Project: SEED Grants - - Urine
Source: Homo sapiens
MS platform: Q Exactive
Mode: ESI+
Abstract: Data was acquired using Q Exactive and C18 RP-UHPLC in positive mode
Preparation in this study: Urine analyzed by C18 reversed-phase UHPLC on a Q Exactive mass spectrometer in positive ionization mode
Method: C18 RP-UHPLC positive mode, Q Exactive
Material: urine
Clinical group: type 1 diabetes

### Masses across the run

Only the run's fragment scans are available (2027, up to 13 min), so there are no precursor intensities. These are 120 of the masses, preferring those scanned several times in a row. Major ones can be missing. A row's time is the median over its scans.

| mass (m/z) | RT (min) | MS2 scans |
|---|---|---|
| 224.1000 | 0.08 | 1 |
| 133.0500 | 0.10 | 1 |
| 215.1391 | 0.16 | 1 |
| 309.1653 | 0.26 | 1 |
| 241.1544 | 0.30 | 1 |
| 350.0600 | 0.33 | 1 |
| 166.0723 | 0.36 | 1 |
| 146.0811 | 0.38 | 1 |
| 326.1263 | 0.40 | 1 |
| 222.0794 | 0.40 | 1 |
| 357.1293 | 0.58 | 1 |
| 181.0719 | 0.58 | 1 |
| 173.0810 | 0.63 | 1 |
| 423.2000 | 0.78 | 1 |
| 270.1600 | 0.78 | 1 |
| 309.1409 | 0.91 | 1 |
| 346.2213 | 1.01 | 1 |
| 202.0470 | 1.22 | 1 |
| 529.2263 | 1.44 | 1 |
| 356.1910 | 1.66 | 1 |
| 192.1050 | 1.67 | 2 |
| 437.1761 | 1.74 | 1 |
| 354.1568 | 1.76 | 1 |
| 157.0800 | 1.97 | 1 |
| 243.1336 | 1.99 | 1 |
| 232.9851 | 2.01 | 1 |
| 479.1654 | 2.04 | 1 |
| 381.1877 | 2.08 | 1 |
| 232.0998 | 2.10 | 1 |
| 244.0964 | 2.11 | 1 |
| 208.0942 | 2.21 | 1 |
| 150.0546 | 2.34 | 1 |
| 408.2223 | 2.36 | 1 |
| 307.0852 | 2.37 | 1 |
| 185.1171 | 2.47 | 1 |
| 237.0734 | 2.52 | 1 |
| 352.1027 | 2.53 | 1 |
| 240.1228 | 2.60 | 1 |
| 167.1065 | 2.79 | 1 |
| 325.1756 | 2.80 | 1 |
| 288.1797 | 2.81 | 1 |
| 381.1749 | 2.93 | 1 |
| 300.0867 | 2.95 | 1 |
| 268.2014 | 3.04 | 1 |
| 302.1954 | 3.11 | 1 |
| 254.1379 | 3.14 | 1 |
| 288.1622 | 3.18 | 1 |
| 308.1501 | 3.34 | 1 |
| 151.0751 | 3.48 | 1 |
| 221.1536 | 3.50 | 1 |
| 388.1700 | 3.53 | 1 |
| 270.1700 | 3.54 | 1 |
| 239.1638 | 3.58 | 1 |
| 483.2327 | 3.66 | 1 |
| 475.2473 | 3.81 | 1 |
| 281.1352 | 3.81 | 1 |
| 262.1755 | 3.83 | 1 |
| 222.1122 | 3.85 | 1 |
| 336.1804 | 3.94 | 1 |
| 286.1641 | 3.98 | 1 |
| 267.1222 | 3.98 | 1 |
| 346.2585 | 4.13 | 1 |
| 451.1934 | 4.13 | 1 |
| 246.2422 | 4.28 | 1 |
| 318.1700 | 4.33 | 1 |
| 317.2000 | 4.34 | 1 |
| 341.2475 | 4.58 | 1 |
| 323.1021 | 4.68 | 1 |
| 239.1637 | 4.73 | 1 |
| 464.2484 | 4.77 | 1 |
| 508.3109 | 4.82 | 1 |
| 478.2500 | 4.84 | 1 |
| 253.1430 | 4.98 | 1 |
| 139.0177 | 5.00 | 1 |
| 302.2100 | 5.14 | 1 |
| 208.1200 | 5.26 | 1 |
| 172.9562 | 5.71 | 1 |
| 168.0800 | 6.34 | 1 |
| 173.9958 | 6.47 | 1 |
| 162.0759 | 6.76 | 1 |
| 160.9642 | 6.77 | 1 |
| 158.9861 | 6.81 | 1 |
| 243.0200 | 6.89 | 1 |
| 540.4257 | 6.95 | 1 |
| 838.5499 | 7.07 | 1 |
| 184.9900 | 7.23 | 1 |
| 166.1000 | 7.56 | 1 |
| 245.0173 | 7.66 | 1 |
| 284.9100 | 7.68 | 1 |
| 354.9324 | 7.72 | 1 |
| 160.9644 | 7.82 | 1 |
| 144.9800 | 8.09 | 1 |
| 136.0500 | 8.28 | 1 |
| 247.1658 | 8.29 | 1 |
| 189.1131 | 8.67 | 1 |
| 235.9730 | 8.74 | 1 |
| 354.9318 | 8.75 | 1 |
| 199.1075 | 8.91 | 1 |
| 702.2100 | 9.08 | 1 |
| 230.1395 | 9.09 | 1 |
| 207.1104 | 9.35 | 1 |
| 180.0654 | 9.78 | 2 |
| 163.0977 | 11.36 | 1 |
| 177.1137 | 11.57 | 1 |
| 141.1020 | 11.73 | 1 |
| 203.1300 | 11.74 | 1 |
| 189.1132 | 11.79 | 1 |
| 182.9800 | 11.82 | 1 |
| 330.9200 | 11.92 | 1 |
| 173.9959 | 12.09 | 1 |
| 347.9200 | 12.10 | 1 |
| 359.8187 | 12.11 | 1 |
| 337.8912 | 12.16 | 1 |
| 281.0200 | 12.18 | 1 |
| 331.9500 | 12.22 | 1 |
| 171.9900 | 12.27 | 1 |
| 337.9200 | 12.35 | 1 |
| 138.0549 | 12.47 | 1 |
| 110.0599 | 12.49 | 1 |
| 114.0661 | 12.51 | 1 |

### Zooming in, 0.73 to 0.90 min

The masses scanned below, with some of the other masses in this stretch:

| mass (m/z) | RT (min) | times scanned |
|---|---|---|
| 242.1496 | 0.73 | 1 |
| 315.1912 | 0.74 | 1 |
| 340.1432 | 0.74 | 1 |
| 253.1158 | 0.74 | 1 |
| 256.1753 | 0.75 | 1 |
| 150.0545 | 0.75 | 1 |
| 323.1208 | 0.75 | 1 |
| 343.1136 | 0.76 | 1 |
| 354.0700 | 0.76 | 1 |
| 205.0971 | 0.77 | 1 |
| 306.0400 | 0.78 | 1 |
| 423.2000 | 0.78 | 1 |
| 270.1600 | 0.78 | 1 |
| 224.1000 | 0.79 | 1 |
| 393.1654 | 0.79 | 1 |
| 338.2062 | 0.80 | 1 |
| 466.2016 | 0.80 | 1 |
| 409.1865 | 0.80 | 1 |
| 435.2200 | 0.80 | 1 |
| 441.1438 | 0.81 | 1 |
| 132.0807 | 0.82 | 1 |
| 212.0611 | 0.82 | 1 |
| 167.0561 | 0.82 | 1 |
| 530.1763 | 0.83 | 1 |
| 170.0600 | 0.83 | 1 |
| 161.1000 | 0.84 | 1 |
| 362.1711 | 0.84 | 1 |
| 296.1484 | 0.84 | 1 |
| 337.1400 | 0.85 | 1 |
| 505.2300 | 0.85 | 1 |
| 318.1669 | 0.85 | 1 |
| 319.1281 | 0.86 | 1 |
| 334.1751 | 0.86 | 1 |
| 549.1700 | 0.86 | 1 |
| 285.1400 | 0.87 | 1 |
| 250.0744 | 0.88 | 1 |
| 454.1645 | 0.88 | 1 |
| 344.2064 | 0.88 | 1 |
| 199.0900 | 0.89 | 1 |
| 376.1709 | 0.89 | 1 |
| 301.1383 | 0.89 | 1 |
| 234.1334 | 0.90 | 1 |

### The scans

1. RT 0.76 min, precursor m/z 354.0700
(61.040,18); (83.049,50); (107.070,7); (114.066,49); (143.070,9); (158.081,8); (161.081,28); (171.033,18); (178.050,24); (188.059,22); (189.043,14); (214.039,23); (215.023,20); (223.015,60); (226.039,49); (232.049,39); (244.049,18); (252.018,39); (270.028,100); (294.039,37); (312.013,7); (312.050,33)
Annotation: Reads as metal adduct ion.

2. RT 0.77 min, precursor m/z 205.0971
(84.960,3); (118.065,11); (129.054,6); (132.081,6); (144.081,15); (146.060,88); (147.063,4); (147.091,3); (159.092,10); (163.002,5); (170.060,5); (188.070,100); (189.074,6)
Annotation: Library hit: Tryptophan; C11H12N2O2; [M+H]+; NC(Cc1c[nH]c2ccccc12)C(=O)O. The spectrum does not separate it from O=C(O)CNCc1c[nH]c2ccccc12.
Assigned peaks:
188.070: C11H10NO2+ (loss of NH3)
170.060: C11H8NO+ (loss of H2O + NH3)
159.092: C10H11N2+ (loss of CH2O2)
146.060: C9H8NO+ (loss of C2H5NO)
144.081: C10H10N+ (loss of CH3NO2)
132.081: C9H10N+ (loss of C2H3NO2)
118.065: C8H8N+ (loss of C3H5NO2)

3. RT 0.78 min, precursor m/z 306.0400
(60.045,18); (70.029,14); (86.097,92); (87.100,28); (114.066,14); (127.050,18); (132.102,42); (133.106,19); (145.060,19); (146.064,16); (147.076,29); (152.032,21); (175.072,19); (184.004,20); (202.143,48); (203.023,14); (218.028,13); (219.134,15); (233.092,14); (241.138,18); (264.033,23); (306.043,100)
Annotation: Low-mass fragments fit 147.076 C5H11N2O3+, 145.060 C5H9N2O3+, 127.050 C5H7N2O2+, 114.066 C4H8N3O+, 86.097 C5H12N+, 70.029 C3H4NO+, 60.045 C2H6NO+. Often a marker: 86.097 (leucine or isoleucine immonium); isomers are possible. No formula scored well. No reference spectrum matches.

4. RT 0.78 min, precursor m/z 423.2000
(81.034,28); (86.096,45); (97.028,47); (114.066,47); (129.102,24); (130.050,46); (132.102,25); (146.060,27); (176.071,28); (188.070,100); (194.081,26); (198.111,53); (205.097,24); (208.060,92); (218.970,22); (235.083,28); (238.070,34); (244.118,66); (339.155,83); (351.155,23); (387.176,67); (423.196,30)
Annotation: Low-mass fragments fit 132.102 C6H14NO2+, 130.050 C5H8NO3+, 129.102 C6H13N2O+, 114.066 C4H8N3O+, 97.028 C5H5O2+, 86.096 C5H12N+, 81.034 C5H5O+. Often a marker: 86.096 (leucine or isoleucine immonium); isomers are possible. No formula scored well. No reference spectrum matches.

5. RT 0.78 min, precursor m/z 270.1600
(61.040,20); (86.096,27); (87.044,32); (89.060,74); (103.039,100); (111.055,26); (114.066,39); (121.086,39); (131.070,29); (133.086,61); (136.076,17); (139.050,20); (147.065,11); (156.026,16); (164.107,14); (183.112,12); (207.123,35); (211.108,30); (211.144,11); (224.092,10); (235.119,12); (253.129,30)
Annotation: Low-mass fragments fit 164.107 C10H14NO+, 136.076 C8H10NO+, 114.066 C4H8N3O+, 111.055 C5H7N2O+, 86.096 C5H12N+. Often a marker: 136.076 (tyrosine immonium), 86.096 (leucine or isoleucine immonium); isomers are possible. No formula scored well. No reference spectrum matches.

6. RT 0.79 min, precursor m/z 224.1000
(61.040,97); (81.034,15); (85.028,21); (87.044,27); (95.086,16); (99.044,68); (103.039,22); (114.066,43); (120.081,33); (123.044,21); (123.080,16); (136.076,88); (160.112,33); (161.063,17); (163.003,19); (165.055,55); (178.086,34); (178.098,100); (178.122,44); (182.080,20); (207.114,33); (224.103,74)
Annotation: Low-mass fragments fit 114.066 C4H8N3O+, 103.039 C4H7O3+, 99.044 C5H7O2+, 87.044 C4H7O2+, 85.028 C4H5O2+, 81.034 C5H5O+. No formula scored well. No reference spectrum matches.

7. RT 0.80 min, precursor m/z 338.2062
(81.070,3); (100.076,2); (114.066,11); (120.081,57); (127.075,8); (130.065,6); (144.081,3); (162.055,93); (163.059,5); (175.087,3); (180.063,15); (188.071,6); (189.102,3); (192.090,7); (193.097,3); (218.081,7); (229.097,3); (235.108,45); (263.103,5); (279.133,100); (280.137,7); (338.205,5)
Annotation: Neutral losses: C3H9N to 279.133. Low-mass fragments fit 130.065 C9H8N+, 127.075 C7H11O2+, 120.081 C8H10N+, 114.066 C4H8N3O+. Often a marker: 120.081 (phenylalanine immonium); isomers are possible. Ranked ion formulas (unconfirmed): C17H28N3O4+, score 0.08. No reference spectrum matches.

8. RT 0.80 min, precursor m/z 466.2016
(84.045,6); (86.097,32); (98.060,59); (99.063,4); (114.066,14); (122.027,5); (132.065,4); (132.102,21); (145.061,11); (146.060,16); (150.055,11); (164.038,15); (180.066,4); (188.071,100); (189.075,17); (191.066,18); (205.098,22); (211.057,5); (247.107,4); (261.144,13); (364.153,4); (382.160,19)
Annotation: Ion formula probably C18H32N3O11+. This scan alone may not settle the call.
Assigned peaks:
382.160: C17H24N3O7+
261.144: C11H21N2O5+
205.098: C11H13N2O2+
191.066: C6H11N2O5+
188.071: C11H10NO2+
150.055: C8H8NO2+
146.060: C9H8NO+
145.061: C5H9N2O3+
132.102: C6H14NO2+
132.065: C5H10NO3+
114.066: C4H8N3O+
98.060: C5H8NO+
86.097: C5H12N+
84.045: C4H6NO+

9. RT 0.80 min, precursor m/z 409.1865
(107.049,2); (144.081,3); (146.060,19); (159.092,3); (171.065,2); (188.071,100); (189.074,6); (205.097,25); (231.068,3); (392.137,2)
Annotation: Appears at about the same time as scan 2, and the two masses fit one molecule, C11H12N2O2, as [M+H]+ there and [2M+H]+ here. The ion is then C22H25N4O4+.
Assigned peaks:
205.097: C11H13N2O2+
188.071: C11H10NO2+
146.060: C9H8NO+

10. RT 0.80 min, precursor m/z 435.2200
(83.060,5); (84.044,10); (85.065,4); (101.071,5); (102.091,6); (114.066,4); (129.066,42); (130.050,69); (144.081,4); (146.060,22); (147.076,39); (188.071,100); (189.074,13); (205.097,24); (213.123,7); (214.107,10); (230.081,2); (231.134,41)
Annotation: Low-mass fragments fit 147.076 C5H11N2O3+, 130.050 C5H8NO3+, 129.066 C5H9N2O2+, 102.091 C5H12NO+, 101.071 C4H9N2O+, 84.044 C4H6NO+, 83.060 C4H7N2+. No formula scored well. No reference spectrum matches.

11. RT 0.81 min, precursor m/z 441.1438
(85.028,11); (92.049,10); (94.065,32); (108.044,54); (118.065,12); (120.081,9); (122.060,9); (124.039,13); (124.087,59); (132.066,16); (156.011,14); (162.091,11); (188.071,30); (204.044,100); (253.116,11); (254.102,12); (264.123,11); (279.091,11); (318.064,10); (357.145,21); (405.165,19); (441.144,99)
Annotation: Tentatively Cc1cc(C)nc(NS(=O)(=O)c2ccc(NC3OC(CO)C(O)C(O)C3O)cc2)n1 (C18H24N4O7S, [M+H]+). Likely class: Benzene and substituted derivatives.
Assigned peaks:
441.144: precursor
318.064: C12H16NO7S+ (loss of C6H9N3)
279.091: C12H15N4O2S+ (loss of C6H10O5)
264.123: C14H18NO4+ (loss of C4H7N3O3S)
254.102: C12H16NO5+ (loss of C6H9N3O2S)
188.071: C11H10NO2+
162.091: C10H12NO+
156.011: C6H6NO2S+
132.066: C5H10NO3+
124.087: C6H10N3+
124.039: C6H6NO2+
122.060: C7H8NO+
120.081: C8H10N+
118.065: C8H8N+
108.044: C6H6NO+
94.065: C6H8N+
92.049: C6H6N+
85.028: C4H5O2+
Structure candidates for C18H24N4O7S [M+H]+, most likely first:
Cc1cc(C)nc(NS(=O)(=O)c2ccc(NC3OC(CO)C(O)C(O)C3O)cc2)n1 70%
not listed 30%

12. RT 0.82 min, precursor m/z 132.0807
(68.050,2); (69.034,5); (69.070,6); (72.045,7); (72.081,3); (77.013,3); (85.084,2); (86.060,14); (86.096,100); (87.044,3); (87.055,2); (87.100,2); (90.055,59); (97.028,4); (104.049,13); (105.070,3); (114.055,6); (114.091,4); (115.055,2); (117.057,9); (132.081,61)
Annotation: Ion formula probably C9H10N+. Much of the strong signal is not assigned to this ion.

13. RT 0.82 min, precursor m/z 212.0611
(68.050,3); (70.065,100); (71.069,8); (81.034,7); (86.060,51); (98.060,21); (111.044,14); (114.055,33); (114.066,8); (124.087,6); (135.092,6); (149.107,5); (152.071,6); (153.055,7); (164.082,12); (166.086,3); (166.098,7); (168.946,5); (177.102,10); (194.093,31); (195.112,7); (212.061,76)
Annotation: Low-mass fragments fit 152.071 C8H10NO2+, 135.092 C8H11N2+, 124.087 C6H10N3+. No formula scored well. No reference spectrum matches.

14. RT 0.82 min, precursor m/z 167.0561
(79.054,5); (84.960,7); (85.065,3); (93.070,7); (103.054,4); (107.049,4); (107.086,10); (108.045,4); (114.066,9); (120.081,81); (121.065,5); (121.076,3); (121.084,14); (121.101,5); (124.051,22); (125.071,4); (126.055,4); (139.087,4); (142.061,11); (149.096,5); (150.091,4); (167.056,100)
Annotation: Likely formula C6H6N4O2 ([M+H]+, ion C6H7N4O2+).

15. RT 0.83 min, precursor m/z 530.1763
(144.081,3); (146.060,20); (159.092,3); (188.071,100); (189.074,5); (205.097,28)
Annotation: Ranked ion formulas (unconfirmed): C25H28N3O10+, score 0.31. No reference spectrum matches.

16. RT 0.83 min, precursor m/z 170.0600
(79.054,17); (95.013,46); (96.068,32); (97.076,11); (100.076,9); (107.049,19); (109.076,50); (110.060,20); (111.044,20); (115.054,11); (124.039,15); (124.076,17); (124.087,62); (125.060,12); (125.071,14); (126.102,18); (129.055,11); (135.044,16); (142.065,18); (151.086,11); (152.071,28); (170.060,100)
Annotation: Composition C11H8NO+; not identified further. This ion alone may not settle the call. Much of the strong signal is not assigned to this ion.

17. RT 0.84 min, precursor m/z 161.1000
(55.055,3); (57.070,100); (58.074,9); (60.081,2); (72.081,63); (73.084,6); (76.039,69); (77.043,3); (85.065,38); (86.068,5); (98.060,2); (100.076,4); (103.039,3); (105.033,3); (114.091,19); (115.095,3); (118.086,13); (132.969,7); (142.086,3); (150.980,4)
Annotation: Likely formula C7H13NO3 ([M+H]+, ion C7H14NO3+). Likely class: Carboxylic acids and derivatives. What was isolated is the M+1 isotope of that ion.

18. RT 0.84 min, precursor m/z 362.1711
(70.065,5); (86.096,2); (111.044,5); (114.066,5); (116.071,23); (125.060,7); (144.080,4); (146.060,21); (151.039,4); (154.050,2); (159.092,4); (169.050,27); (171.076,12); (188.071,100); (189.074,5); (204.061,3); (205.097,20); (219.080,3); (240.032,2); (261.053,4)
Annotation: Ion formula probably C18H24N3O5+. Likely class: Carboxylic acids and derivatives.
Assigned peaks:
205.097: C11H13N2O2+ (loss of C7H11NO3)
188.071: C11H10NO2+ (loss of C7H14N2O3)
171.076: C7H11N2O3+ (loss of C11H13NO2)
169.050: C8H9O4+ (loss of C10H15N3O)
159.092: C10H11N2+
151.039: C8H7O3+
146.060: C9H8NO+
125.060: C7H9O2+
116.071: C5H10NO2+
114.066: C4H8N3O+
111.044: C6H7O2+
70.065: C4H8N+

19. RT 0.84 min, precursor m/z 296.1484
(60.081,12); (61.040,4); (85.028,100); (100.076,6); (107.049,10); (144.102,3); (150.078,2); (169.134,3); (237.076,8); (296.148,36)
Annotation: Likely formula C15H21NO5 ([M+H]+, ion C15H22NO5+).
Assigned peaks:
296.148: precursor
237.076: C12H13O5+ (loss of C3H9N)
107.049: C7H7O+ (loss of C8H15NO4)
100.076: C5H10NO+ (loss of C10H12O4)
85.028: C4H5O2+
60.081: C3H10N+
Structure candidates for C15H21NO5 [M+H]+, most likely first:
4-hydroxyphenylacetoylcarnitine, C[N+](C)(C)CC(CC(=O)[O-])OC(=O)Cc1ccc(O)cc1 26%
not listed 74%

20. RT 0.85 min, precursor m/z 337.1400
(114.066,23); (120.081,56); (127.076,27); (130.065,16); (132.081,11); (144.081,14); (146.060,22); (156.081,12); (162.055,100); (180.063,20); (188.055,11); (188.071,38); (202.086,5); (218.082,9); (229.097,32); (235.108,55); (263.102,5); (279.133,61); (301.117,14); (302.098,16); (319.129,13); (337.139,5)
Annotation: Likely formula C16H20N2O6 ([M+H]+, ion C16H21N2O6+).
Assigned peaks:
337.139: precursor
319.129: C16H19N2O5+ (loss of H2O)
301.117: C16H17N2O4+ (loss of 2 H2O)
279.133: C14H19N2O4+ (loss of C2H2O2)
263.102: C13H15N2O4+ (loss of C3H6O2)
235.108: C12H15N2O3+ (loss of C4H6O3)
229.097: C13H13N2O2+ (loss of C3H8O4)
218.082: C12H12NO3+ (loss of C4H9NO3)
202.086: C12H12NO2+ (loss of C4H9NO4)
188.071: C11H10NO2+ (loss of C5H11NO4)
188.055: C7H10NO5+ (loss of C9H11NO)
162.055: C9H8NO2+ (loss of C7H13NO4)
156.081: C11H10N+ (loss of C5H11NO6)
146.060: C9H8NO+ (loss of C7H13NO5)
144.081: C10H10N+ (loss of C6H11NO6)
132.081: C9H10N+
130.065: C9H8N+
127.076: C7H11O2+
120.081: C8H10N+

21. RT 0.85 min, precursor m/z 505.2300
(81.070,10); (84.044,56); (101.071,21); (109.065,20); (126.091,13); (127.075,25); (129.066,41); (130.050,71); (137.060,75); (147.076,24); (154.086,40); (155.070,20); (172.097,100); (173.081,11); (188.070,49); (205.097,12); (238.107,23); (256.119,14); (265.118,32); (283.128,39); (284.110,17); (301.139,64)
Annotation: Likely formula C24H32N4O8 ([M+H]+, ion C24H33N4O8+). Likely class: Carboxylic acids and derivatives.
Assigned peaks:
301.139: C13H21N2O6+
284.110: C8H18N3O8+
283.128: C13H19N2O5+
265.118: C13H17N2O4+
238.107: C12H16NO4+
205.097: C11H13N2O2+
188.070: C11H10NO2+
173.081: C8H13O4+
172.097: C8H14NO3+
155.070: C8H11O3+
154.086: C8H12NO2+
147.076: C5H11N2O3+
137.060: C8H9O2+
130.050: C5H8NO3+
129.066: C5H9N2O2+
127.075: C7H11O2+
126.091: C7H12NO+
109.065: C7H9O+
101.071: C4H9N2O+
84.044: C4H6NO+
81.070: C6H9+

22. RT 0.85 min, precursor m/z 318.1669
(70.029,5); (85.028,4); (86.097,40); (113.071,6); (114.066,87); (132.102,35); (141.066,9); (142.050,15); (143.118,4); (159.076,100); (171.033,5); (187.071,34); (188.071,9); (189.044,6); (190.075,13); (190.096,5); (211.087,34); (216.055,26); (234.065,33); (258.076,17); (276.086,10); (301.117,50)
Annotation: Likely formula C13H23N3O6 ([M+H]+, ion C13H24N3O6+).
Assigned peaks:
188.071: C11H10NO2+
187.071: C7H11N2O4+ (loss of C6H13NO2)
159.076: C6H11N2O3+ (loss of C7H13NO3)
142.050: C6H8NO3+ (loss of C7H16N2O3)
141.066: C6H9N2O2+ (loss of C7H15NO4)
132.102: C6H14NO2+ (loss of C7H10N2O4)
114.066: C4H8N3O+
113.071: C5H9N2O+
86.097: C5H12N+
85.028: C4H5O2+
70.029: C3H4NO+

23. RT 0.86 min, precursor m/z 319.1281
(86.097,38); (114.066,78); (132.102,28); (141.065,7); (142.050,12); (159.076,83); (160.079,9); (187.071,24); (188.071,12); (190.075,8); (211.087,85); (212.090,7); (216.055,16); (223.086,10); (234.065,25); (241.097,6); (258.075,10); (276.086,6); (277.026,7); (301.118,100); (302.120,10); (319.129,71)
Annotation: Ion formula probably C16H19N2O5+.
Assigned peaks:
319.129: precursor
301.118: C16H17N2O4+ (loss of H2O)
276.086: C14H14NO5+ (loss of C2H5N)
258.075: C14H12NO4+ (loss of C2H7NO)
241.097: C14H13N2O2+ (loss of C2H6O3)
223.086: C14H11N2O+
211.087: C13H11N2O+ (loss of C3H8O4)
188.071: C11H10NO2+ (loss of C5H9NO3)
187.071: C7H11N2O4+ (loss of C9H8O)
159.076: C6H11N2O3+ (loss of C10H8O2)
142.050: C6H8NO3+ (loss of C10H11NO2)
141.065: C6H9N2O2+ (loss of C10H10O3)
132.102: C6H14NO2+ (loss of C10H5NO3)
86.097: C5H12N+

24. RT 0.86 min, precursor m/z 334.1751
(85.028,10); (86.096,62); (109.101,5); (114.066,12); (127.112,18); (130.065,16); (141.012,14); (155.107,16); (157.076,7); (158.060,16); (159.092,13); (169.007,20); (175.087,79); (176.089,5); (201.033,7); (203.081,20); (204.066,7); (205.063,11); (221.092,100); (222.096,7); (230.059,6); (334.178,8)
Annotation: Probably not a sample metabolite as such: calcium adduct ion, CaC11H31N2O5Na+.

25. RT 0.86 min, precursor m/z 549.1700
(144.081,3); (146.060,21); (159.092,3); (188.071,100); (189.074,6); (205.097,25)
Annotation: No formula scored well. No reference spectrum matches.

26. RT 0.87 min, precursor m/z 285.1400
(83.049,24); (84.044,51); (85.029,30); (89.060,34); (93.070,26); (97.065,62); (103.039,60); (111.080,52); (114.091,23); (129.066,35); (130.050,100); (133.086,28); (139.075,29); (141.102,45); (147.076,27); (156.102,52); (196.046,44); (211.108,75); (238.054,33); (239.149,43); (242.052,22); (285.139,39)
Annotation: Low-mass fragments fit 156.102 C8H14NO2+, 147.076 C5H11N2O3+, 141.102 C7H13N2O+, 133.086 C6H13O3+, 129.066 C5H9N2O2+, 114.091 C6H12NO+, 93.070 C7H9+, 85.029 C4H5O2+, 84.044 C4H6NO+, 83.049 C5H7O+. Often a marker: 133.086 (polyethylene glycol unit), 84.044 (glutamate or glutamine fragment); isomers are possible. No formula scored well. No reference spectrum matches.

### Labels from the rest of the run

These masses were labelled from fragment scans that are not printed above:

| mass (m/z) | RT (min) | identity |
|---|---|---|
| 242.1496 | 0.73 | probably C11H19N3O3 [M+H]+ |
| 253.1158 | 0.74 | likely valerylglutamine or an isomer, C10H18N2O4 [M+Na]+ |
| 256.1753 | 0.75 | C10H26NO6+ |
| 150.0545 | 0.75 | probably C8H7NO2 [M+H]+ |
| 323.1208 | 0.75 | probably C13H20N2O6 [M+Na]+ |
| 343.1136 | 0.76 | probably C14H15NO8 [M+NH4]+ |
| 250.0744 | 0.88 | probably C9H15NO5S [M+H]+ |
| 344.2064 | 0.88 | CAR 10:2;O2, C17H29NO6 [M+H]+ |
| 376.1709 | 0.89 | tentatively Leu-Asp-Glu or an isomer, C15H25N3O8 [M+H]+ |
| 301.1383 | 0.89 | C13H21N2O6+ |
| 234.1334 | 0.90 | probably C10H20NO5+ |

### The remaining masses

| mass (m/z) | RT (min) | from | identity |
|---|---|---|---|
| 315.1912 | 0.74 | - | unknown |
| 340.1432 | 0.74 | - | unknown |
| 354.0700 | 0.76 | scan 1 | probably a metal adduct ion |
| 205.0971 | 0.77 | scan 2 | putatively Tryptophan or an isomer, C11H12N2O2 [M+H]+ |
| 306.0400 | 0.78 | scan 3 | unknown |
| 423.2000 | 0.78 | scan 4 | unknown |
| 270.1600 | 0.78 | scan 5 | unknown |
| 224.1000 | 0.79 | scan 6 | unknown |
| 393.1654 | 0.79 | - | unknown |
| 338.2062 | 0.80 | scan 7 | unknown |
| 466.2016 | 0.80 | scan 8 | tentatively C18H32N3O11+ |
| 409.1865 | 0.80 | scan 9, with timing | probably [2M+H]+ of the molecule that gives 205.0971 (putatively Tryptophan or an isomer) |
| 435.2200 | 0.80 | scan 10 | unknown |
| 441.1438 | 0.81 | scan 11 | tentatively Cc1cc(C)nc(NS(=O)(=O)c2ccc(NC3OC(CO)C(O)C(O)C3O)cc2)n1, C18H24N4O7S [M+H]+ |
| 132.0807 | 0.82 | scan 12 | tentatively C9H10N+ (the spectrum may be mixed) |
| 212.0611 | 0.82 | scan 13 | unknown |
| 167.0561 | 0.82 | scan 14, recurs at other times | probably C6H6N4O2 [M+H]+ (perhaps background, or a peak's tail) |
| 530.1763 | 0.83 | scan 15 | unknown |
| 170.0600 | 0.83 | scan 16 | probably C11H8NO+ (the spectrum may be mixed) |
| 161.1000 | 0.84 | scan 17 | perhaps an isotope peak of C7H14NO3+ |
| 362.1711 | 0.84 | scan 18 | tentatively C18H24N3O5+ |
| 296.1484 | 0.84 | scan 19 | probably C15H21NO5 [M+H]+ |
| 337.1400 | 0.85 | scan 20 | probably C16H20N2O6 [M+H]+ |
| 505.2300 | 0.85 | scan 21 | probably C24H32N4O8 [M+H]+ |
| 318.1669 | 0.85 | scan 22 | probably C13H23N3O6 [M+H]+ |
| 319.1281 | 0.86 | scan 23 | tentatively C16H19N2O5+ |
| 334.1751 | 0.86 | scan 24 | probably a calcium adduct ion |
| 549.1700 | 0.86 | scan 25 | unknown |
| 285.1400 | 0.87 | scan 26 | unknown |
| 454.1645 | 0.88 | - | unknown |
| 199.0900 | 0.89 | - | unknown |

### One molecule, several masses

- At 0.77 min, 2 masses probably come from one molecule, putatively Tryptophan or an isomer (C11H12N2O2): 205.0971 [M+H]+ and 409.1865 [2M+H]+.